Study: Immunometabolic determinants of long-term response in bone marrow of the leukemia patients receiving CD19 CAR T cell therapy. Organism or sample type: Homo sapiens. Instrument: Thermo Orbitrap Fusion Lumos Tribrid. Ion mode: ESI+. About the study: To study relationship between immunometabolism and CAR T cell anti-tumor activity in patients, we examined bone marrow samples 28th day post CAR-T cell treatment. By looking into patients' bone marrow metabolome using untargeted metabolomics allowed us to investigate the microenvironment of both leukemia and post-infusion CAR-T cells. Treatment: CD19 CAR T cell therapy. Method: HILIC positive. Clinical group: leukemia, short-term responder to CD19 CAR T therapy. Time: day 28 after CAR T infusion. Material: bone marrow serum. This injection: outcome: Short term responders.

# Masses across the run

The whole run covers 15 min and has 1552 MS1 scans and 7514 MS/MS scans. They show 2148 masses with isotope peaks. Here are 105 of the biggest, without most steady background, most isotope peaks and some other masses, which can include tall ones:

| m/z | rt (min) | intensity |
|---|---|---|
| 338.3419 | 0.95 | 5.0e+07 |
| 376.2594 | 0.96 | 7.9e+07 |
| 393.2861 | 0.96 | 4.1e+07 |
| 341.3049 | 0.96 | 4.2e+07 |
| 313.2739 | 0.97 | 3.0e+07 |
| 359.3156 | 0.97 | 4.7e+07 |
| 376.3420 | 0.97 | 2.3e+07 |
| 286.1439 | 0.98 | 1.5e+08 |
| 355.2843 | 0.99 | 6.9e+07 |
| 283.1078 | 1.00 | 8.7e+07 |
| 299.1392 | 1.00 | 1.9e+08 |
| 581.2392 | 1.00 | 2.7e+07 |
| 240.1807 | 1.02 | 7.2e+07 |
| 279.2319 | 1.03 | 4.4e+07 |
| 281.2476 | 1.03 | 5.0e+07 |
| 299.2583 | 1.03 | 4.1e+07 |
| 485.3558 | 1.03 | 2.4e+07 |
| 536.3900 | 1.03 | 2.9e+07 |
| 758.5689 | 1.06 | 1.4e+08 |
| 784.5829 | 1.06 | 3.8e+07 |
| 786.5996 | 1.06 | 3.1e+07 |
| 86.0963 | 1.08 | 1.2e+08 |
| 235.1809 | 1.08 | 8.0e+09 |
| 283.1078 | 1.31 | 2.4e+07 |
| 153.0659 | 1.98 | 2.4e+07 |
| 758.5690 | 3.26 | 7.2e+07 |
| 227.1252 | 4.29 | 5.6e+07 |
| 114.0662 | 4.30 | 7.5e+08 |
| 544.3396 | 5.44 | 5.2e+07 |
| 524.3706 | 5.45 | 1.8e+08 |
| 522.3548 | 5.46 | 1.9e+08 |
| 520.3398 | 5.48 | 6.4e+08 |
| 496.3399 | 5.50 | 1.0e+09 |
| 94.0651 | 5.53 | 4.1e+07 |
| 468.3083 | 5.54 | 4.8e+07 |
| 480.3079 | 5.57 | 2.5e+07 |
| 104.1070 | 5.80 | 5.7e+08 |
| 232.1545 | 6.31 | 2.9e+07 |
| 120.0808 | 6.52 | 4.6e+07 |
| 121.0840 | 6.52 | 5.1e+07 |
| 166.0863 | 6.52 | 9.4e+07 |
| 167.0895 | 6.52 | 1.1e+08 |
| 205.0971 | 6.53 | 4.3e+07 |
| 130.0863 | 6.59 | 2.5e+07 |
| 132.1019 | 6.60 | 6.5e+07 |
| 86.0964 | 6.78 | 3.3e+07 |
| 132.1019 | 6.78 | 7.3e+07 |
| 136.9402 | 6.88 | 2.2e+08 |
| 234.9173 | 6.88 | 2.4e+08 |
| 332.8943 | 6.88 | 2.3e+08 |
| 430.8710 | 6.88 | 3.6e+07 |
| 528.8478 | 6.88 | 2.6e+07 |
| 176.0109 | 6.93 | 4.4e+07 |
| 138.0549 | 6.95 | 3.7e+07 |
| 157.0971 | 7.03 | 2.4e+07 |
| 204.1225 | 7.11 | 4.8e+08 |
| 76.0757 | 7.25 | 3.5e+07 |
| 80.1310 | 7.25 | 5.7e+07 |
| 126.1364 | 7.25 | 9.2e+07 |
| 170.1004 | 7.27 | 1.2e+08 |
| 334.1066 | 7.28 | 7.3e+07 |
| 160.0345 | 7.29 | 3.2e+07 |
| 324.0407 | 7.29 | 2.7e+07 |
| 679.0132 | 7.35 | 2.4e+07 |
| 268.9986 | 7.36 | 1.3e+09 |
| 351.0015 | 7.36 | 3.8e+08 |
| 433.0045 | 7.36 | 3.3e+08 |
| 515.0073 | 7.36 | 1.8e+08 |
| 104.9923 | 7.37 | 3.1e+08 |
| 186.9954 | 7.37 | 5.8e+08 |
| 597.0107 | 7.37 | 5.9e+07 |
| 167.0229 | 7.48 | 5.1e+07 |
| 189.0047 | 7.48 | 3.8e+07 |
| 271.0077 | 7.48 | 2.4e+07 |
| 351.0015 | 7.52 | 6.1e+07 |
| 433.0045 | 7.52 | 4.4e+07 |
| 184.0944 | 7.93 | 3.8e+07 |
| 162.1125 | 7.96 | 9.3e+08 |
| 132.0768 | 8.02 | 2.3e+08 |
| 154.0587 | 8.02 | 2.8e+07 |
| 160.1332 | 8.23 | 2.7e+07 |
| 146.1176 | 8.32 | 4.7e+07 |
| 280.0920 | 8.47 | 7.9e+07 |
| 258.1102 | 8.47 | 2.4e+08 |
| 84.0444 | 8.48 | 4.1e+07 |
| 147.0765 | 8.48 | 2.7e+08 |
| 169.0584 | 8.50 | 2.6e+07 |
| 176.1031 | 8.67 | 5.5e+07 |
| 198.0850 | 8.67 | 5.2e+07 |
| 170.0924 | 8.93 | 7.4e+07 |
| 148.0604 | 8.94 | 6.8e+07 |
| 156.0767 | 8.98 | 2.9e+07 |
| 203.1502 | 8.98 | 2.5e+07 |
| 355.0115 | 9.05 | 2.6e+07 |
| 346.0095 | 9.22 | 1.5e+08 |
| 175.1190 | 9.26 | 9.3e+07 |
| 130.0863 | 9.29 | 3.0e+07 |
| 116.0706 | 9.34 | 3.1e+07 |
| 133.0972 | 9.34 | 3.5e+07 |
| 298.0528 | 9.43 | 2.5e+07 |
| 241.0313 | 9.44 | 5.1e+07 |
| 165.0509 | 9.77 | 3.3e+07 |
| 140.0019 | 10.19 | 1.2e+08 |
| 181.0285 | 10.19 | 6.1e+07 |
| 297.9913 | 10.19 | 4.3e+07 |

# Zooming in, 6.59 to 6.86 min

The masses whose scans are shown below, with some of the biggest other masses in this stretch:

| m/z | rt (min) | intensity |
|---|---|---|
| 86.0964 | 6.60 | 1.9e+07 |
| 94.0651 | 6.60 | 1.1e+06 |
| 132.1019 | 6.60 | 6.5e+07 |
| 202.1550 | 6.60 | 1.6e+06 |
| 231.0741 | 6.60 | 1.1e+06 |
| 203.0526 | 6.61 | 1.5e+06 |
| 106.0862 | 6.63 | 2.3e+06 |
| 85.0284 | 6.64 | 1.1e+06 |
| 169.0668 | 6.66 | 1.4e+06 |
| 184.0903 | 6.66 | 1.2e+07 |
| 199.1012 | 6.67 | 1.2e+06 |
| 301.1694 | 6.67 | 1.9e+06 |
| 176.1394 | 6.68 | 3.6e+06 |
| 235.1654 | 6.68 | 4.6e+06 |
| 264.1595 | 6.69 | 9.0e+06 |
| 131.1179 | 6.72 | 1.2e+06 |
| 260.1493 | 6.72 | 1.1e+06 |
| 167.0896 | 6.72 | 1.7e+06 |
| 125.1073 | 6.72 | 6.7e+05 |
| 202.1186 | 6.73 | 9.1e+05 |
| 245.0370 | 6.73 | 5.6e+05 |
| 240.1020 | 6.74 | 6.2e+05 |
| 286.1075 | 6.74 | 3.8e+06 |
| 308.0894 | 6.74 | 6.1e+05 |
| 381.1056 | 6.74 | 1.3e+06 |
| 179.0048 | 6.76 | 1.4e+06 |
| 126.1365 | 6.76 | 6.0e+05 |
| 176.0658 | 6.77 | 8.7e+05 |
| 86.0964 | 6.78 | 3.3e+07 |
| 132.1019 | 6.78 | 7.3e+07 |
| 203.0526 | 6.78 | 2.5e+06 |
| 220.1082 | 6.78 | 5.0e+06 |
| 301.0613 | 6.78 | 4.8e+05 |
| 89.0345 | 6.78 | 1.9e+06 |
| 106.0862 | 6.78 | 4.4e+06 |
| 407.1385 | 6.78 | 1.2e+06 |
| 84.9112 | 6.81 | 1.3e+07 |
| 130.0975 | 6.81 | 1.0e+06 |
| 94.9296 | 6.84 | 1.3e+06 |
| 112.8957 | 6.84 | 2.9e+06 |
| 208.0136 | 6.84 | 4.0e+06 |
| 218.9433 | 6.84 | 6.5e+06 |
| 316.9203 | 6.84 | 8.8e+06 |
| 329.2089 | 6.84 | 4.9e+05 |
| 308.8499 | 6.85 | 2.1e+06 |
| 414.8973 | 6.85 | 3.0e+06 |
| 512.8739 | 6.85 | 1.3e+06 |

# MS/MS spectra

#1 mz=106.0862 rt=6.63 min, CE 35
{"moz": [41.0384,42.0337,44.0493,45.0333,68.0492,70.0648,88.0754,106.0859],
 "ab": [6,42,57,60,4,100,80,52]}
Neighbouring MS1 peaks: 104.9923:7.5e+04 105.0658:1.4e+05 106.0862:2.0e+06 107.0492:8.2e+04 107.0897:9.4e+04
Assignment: [M+H]+ of Diethanolamine (C4H11NO2); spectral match. OCCNCCO.
Annotated peaks:
41.0384: C3H5+
42.0337: C2H4N+
44.0493: C2H6N+ (C2H6O2 lost)
45.0333: C2H5O+ (C2H7NO lost)
70.0648: C4H8N+ (2 H2O lost)
88.0754: C4H10NO+ (H2O lost)
106.0859: precursor

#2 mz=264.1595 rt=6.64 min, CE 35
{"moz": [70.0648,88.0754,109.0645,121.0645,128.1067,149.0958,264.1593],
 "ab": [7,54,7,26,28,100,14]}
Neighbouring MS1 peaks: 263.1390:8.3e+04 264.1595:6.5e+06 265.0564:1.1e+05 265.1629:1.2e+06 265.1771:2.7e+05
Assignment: Composition C15H22NO3+; not identified further. Confidence 1.00. Class: Organooxygen compounds.
Annotated peaks:
70.0648: C4H8N+
88.0754: C4H10NO+
109.0645: C7H9O+
121.0645: C8H9O+
128.1067: C7H14NO+
149.0958: C10H13O+
264.1593: precursor

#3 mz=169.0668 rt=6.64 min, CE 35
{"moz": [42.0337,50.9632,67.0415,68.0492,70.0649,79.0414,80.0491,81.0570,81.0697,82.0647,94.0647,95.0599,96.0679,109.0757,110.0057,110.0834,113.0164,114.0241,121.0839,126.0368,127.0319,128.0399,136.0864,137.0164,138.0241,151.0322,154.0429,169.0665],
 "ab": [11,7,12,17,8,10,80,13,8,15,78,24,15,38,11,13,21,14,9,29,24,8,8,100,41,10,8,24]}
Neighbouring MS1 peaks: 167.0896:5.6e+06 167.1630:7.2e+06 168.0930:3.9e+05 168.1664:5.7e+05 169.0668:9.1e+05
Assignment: Mass differences fit CH5N to 138.0241. Small ions: 136.0864 C7H10N3+, 109.0757 C6H9N2+, 95.0599 C5H7N2+, 94.0647 C6H8N+, 81.0697 C6H9+. No confident formula. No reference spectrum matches.

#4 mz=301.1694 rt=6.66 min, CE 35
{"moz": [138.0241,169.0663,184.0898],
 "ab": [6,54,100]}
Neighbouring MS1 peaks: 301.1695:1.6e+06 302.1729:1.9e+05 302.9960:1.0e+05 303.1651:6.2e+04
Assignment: Formula candidates: C13H25N4O2S+, score 0.90. Top candidate: [M+H]+ of C13H24N4O2S. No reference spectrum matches.

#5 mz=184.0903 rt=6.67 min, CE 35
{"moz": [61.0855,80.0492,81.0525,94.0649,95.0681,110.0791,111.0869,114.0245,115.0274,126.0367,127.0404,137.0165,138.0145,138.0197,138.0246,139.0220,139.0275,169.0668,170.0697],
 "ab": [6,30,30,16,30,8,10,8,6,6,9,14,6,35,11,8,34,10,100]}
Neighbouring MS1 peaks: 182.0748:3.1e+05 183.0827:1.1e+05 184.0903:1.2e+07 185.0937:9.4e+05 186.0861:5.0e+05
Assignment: Composition C8H14N3S+; not identified further. This scan alone may not settle the call. Some main peaks are unassigned, so the spectrum may be mixed.

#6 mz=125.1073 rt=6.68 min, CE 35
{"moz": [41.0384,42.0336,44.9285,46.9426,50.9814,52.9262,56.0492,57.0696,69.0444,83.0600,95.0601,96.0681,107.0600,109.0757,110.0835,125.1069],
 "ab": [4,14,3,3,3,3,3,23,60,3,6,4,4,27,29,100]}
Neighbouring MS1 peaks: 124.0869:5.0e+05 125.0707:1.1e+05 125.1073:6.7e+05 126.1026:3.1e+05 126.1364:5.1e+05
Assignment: Composition C7H13N2+; not identified further. Confidence 1.00. Class: Azoles.
Annotated peaks:
41.0384: C3H5+ (C4H8N2 lost)
42.0336: C2H4N+ (C5H9N lost)
56.0492: C3H6N+ (C4H7N lost)
57.0696: C4H9+ (C3H4N2 lost)
69.0444: C3H5N2+ (C4H8 lost)
83.0600: C4H7N2+ (C3H6 lost)
95.0601: C5H7N2+ (C2H6 lost)
109.0757: C6H9N2+ (CH4 lost)
125.1069: precursor

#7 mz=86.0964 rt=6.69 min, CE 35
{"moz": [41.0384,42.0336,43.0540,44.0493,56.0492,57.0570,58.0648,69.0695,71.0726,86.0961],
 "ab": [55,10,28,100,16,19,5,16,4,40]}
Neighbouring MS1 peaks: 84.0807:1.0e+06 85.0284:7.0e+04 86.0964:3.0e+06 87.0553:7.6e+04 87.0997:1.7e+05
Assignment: Composition C5H12N+; not identified further. May be an in-source fragment. Confidence 1.00.
Annotated peaks:
41.0384: C3H5+ (C2H7N lost)
42.0336: C2H4N+ (C3H8 lost)
43.0540: C3H7+ (C2H5N lost)
44.0493: C2H6N+ (C3H6 lost)
56.0492: C3H6N+ (C2H6 lost)
58.0648: C3H8N+ (C2H4 lost)
69.0695: C5H9+ (NH3 lost)
86.0961: precursor

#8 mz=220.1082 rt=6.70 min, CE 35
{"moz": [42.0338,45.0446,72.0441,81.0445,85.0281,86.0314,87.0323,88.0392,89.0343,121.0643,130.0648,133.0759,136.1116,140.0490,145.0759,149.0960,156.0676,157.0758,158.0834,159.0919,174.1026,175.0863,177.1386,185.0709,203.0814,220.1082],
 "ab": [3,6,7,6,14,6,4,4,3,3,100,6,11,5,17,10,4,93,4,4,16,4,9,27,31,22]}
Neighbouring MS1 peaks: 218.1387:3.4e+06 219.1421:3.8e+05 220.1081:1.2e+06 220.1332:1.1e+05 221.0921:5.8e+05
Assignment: Ion C11H14N3O2+, likely [M+H]+ of C11H13N3O2; structure open. Confidence 0.96.
Annotated peaks:
72.0441: C3H6NO+
81.0445: C4H5N2+
85.0281: C4H5O2+
88.0392: C3H6NO2+
130.0648: C9H8N+ (C2H6N2O2 lost)
133.0759: C8H9N2+ (C3H5NO2 lost)
136.1116: C9H14N+ (C2N2O2 lost)
140.0490: C10H6N+
145.0759: C9H9N2+ (C2H5NO2 lost)
149.0960: C10H13O+ (CHN3O lost)
157.0758: C10H9N2+ (CH5NO2 lost)
159.0919: C10H11N2+ (CH3NO2 lost)
174.1026: C10H12N3+ (CH2O2 lost)
185.0709: C11H9N2O+ (H2O + NH3 lost)
203.0814: C11H11N2O2+ (NH3 lost)
220.1082: precursor

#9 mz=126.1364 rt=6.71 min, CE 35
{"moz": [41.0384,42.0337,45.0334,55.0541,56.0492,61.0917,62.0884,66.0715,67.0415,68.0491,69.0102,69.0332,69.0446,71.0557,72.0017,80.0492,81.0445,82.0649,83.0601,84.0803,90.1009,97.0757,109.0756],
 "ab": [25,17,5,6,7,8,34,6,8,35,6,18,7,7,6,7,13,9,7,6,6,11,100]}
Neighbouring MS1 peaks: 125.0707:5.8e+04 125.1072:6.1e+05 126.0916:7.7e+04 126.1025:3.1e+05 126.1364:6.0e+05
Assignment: No confident formula. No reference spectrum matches.

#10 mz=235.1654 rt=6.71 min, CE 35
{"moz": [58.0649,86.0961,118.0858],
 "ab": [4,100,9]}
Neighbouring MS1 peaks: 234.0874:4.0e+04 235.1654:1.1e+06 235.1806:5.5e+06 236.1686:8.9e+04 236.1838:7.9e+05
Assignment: Composition C10H23N2O4+; not identified further. Confidence 0.99. Class: Carboxylic acids and derivatives.
Chance of each structure for C5H11NO2 [2M+H]+:
VALINE, CC(C)C(N)C(=O)O: 7%
Norvaline, CCCC(N)C(=O)O: 4%
other: 89%
Annotated peaks:
58.0649: C3H8N+
86.0961: C5H12N+
118.0858: C5H12NO2+

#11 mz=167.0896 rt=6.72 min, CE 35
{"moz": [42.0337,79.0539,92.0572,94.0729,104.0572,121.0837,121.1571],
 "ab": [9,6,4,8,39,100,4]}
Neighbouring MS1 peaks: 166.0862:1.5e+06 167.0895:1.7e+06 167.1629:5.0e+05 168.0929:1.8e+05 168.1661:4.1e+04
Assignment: Composition C9H12NO2+; not identified further. What was isolated is the M+1 isotope of that ion.

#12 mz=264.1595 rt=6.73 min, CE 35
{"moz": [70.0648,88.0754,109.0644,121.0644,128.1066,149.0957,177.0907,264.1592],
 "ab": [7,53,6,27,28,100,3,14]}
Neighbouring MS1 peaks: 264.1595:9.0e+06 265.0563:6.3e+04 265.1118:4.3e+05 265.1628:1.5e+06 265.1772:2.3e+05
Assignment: Composition C15H22NO3+; not identified further. Confidence 1.00. Class: Organooxygen compounds.
Annotated peaks:
70.0648: C4H8N+
88.0754: C4H10NO+
109.0644: C7H9O+
121.0644: C8H9O+
128.1066: C7H14NO+
149.0957: C10H13O+
264.1592: precursor

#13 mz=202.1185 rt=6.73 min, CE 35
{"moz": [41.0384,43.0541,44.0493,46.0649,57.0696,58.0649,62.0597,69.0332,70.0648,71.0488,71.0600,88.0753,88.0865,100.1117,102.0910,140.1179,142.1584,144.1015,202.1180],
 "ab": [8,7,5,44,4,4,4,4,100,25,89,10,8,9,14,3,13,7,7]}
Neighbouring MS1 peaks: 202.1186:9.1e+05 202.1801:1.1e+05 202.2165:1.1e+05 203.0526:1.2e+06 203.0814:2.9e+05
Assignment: Ion C8H16N3O3+, likely [M+H]+ of C8H15N3O3; structure open. Confidence 0.94. Class: Carboxylic acids and derivatives.
Chance of each structure for C8H15N3O3 [M+H]+:
2-Oxo-5-(3,3-dimethylguanidine-1-yl)pentanoic acid, CN(C)C(N)=NCCCC(=O)C(=O)O: 25%
5-(3,3'-dimethylguanidino)-2-oxopentanoate, CN=C(NC)NCCCC(=O)C(=O)O: 25%
CN(C)NC=NCCCC(=O)C(=O)O: 5%
other: 45%
Annotated peaks:
41.0384: C3H5+
43.0541: C3H7+
44.0493: C2H6N+
46.0649: C2H8N+
70.0648: C4H8N+
71.0488: C4H7O+
71.0600: C3H7N2+
88.0753: C4H10NO+
88.0865: C3H10N3+
100.1117: C6H14N+
102.0910: C5H12NO+
144.1015: C7H14NO2+ (CH2N2O lost)
202.1180: precursor

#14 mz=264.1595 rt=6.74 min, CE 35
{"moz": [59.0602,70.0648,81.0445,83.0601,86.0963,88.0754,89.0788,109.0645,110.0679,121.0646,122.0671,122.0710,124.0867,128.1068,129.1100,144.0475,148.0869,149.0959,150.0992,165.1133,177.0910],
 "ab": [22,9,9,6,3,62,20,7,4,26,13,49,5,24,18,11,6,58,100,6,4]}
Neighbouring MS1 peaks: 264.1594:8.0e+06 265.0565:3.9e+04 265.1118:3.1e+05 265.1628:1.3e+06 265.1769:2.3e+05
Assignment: Ion C15H22NO3+, likely [M+H]+ of C15H21NO3; structure open. Some main peaks are unassigned, so the spectrum may be mixed.

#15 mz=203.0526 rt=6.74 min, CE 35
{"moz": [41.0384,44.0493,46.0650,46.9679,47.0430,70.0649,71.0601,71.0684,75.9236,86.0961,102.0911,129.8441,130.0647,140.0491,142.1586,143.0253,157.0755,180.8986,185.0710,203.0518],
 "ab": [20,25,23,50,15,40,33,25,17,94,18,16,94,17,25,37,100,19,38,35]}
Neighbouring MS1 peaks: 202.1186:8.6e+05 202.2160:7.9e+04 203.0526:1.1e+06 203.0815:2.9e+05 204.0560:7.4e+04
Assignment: Small ions: 157.0755 C10H9N2+, 130.0647 C9H8N+, 71.0601 C3H7N2+, 44.0493 C2H6N+, 41.0384 C3H5+. No confident formula. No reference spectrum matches.

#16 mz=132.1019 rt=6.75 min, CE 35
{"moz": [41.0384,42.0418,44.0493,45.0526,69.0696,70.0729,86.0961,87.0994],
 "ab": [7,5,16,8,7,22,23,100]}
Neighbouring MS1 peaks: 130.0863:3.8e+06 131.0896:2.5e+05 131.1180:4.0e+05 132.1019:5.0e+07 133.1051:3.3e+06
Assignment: Composition C6H14NO2+; not identified further. Some main peaks are unassigned, so the spectrum may be mixed.

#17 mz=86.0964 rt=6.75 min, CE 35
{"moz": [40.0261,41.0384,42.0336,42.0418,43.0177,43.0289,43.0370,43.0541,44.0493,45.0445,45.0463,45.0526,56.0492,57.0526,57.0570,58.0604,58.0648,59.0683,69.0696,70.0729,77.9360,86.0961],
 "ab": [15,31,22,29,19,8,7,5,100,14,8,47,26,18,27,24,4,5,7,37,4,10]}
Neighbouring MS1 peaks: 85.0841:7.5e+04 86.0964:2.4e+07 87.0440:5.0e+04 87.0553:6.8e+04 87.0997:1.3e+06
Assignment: Appears at about the same time as scan 16, whose fragments include this mass, so it may be a piece broken off in the ion source. From this scan alone: Composition C5H12N+; not identified further. May be an in-source fragment. Confidence 0.98.
Annotated peaks:
41.0384: C3H5+ (C2H7N lost)
42.0336: C2H4N+ (C3H8 lost)
43.0541: C3H7+ (C2H5N lost)
44.0493: C2H6N+ (C3H6 lost)
56.0492: C3H6N+ (C2H6 lost)
58.0648: C3H8N+ (C2H4 lost)
69.0696: C5H9+ (NH3 lost)
86.0961: precursor

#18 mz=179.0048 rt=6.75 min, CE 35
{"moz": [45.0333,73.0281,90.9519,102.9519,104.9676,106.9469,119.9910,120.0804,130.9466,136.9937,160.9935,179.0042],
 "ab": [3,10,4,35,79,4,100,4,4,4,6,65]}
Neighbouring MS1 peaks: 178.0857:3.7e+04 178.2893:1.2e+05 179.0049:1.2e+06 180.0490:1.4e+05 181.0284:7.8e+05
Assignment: Reads as inorganic or metal-containing ion. Confidence 0.80.

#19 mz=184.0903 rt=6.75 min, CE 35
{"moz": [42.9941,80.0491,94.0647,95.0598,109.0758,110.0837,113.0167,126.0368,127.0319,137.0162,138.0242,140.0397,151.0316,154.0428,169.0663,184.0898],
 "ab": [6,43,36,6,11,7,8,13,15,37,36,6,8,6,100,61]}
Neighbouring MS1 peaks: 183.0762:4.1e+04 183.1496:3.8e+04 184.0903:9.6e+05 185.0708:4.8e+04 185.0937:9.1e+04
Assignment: Ion C8H14N3S+, likely [M+H]+ of C8H13N3S; structure open. Confidence 0.72.
Annotated peaks:
80.0491: C5H6N+
94.0647: C6H8N+ (C2H6N2S lost)
95.0598: C5H7N2+ (C3H7NS lost)
109.0758: C6H9N2+ (C2H5NS lost)
113.0167: C4H5N2S+ (C4H9N lost)
126.0368: C6H8NS+ (C2H6N2 lost)
127.0319: C5H7N2S+ (C3H7N lost)
138.0242: C6H6N2S+•
154.0428: C6H8N3S+ (C2H6 lost)
169.0663: C7H11N3S+•
184.0898: precursor

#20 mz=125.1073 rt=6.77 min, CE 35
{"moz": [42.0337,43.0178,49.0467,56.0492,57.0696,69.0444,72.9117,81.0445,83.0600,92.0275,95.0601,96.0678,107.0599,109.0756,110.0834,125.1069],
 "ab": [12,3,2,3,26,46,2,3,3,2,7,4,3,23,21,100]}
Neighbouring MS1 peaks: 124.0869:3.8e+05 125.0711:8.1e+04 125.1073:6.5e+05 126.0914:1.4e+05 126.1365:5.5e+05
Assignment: Composition C7H13N2+; not identified further. Confidence 1.00. Class: Azoles.
Annotated peaks:
42.0337: C2H4N+ (C5H9N lost)
56.0492: C3H6N+ (C4H7N lost)
57.0696: C4H9+ (C3H4N2 lost)
69.0444: C3H5N2+ (C4H8 lost)
81.0445: C4H5N2+ (C3H8 lost)
83.0600: C4H7N2+ (C3H6 lost)
95.0601: C5H7N2+ (C2H6 lost)
109.0756: C6H9N2+ (CH4 lost)
125.1069: precursor

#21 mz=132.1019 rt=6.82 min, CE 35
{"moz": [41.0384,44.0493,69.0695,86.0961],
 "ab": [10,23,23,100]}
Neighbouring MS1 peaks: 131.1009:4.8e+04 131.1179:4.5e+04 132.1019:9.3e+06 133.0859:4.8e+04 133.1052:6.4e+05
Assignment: Likely Leucine, CC(C)CC(N)C(=O)O or a close isomer (C6H13NO2, [M+H]+). Confidence 0.78.
Chance of each structure for C6H13NO2 [M+H]+:
Leucine, CC(C)CC(N)C(=O)O: 41%
other: 59%
Annotated peaks:
41.0384: C3H5+ (C3H9NO2 lost)
44.0493: C2H6N+ (C4H8O2 lost)
69.0695: C5H9+ (CH5NO2 lost)
86.0961: C5H12N+ (CH2O2 lost)

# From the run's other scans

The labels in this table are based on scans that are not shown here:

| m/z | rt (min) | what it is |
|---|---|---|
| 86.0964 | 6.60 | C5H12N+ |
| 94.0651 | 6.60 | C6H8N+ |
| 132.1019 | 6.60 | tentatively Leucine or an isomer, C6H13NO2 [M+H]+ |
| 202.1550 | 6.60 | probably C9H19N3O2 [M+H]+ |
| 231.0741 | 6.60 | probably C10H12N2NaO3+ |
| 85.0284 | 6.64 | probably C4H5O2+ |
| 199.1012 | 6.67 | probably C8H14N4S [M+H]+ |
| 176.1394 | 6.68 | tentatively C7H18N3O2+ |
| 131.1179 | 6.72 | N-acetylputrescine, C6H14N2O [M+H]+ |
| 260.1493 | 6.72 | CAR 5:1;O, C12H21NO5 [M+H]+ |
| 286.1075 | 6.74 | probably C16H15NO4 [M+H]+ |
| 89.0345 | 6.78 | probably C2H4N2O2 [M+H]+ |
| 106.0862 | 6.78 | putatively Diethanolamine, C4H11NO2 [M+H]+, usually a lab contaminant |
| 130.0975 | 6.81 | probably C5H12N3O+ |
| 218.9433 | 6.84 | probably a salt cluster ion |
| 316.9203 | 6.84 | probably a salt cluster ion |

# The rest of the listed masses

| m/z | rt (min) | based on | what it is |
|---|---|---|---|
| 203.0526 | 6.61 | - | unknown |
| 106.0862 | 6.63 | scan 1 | putatively Diethanolamine, C4H11NO2 [M+H]+, usually a lab contaminant |
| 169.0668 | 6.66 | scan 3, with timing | probably an in-source fragment of the molecule that gives 184.0903 (C8H13N3S) |
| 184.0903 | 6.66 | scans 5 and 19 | probably C8H13N3S [M+H]+ |
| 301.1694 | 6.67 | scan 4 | unknown |
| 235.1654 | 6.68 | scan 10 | C10H23N2O4+ |
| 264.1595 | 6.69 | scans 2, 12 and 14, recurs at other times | probably C15H21NO3 [M+H]+ (the spectrum may be mixed) (perhaps background, or a peak's tail) |
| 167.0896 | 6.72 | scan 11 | perhaps an isotope peak of C9H12NO2+ |
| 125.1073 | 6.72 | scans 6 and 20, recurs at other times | C7H13N2+ (perhaps background, or a peak's tail) |
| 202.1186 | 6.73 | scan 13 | probably C8H15N3O3 [M+H]+ |
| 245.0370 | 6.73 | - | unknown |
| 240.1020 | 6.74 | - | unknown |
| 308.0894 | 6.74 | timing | probably [M+Na]+ of the molecule that gives 286.1075 (C16H15NO4) |
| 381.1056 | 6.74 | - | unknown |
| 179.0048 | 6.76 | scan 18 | probably an inorganic or metal-containing ion |
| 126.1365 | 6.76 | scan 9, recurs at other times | unknown (perhaps background, or a peak's tail) |
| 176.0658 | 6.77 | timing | probably [M+2Na-H]+ of the molecule that gives 132.1019 (likely Leucine or an isomer) |
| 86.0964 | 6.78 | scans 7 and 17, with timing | C5H12N+, probably an in-source fragment of the molecule that gives 132.1019 (likely Leucine or an isomer) |
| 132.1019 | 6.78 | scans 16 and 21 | likely Leucine or an isomer, C6H13NO2 [M+H]+ |
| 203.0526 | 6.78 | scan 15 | unknown |
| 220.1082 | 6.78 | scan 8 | probably C11H13N3O2 [M+H]+ |
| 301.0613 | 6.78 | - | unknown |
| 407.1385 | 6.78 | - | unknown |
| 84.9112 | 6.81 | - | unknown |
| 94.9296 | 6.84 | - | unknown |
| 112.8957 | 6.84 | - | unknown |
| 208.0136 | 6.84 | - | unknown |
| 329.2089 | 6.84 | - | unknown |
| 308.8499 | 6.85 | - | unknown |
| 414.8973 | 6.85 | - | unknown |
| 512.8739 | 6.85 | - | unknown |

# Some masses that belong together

- At 6.66 min, 2 masses probably come from one molecule, C8H13N3S: 184.0903 [M+H]+ and 169.0668 fragment.
- At 6.74 min, 2 masses probably come from one molecule, C16H15NO4: 286.1075 [M+H]+ and 308.0894 [M+Na]+.
- At 6.78 min, 3 masses probably come from one molecule, likely Leucine or an isomer (C6H13NO2): 132.1019 [M+H]+, 176.0658 [M+2Na-H]+ and 86.0964 fragment.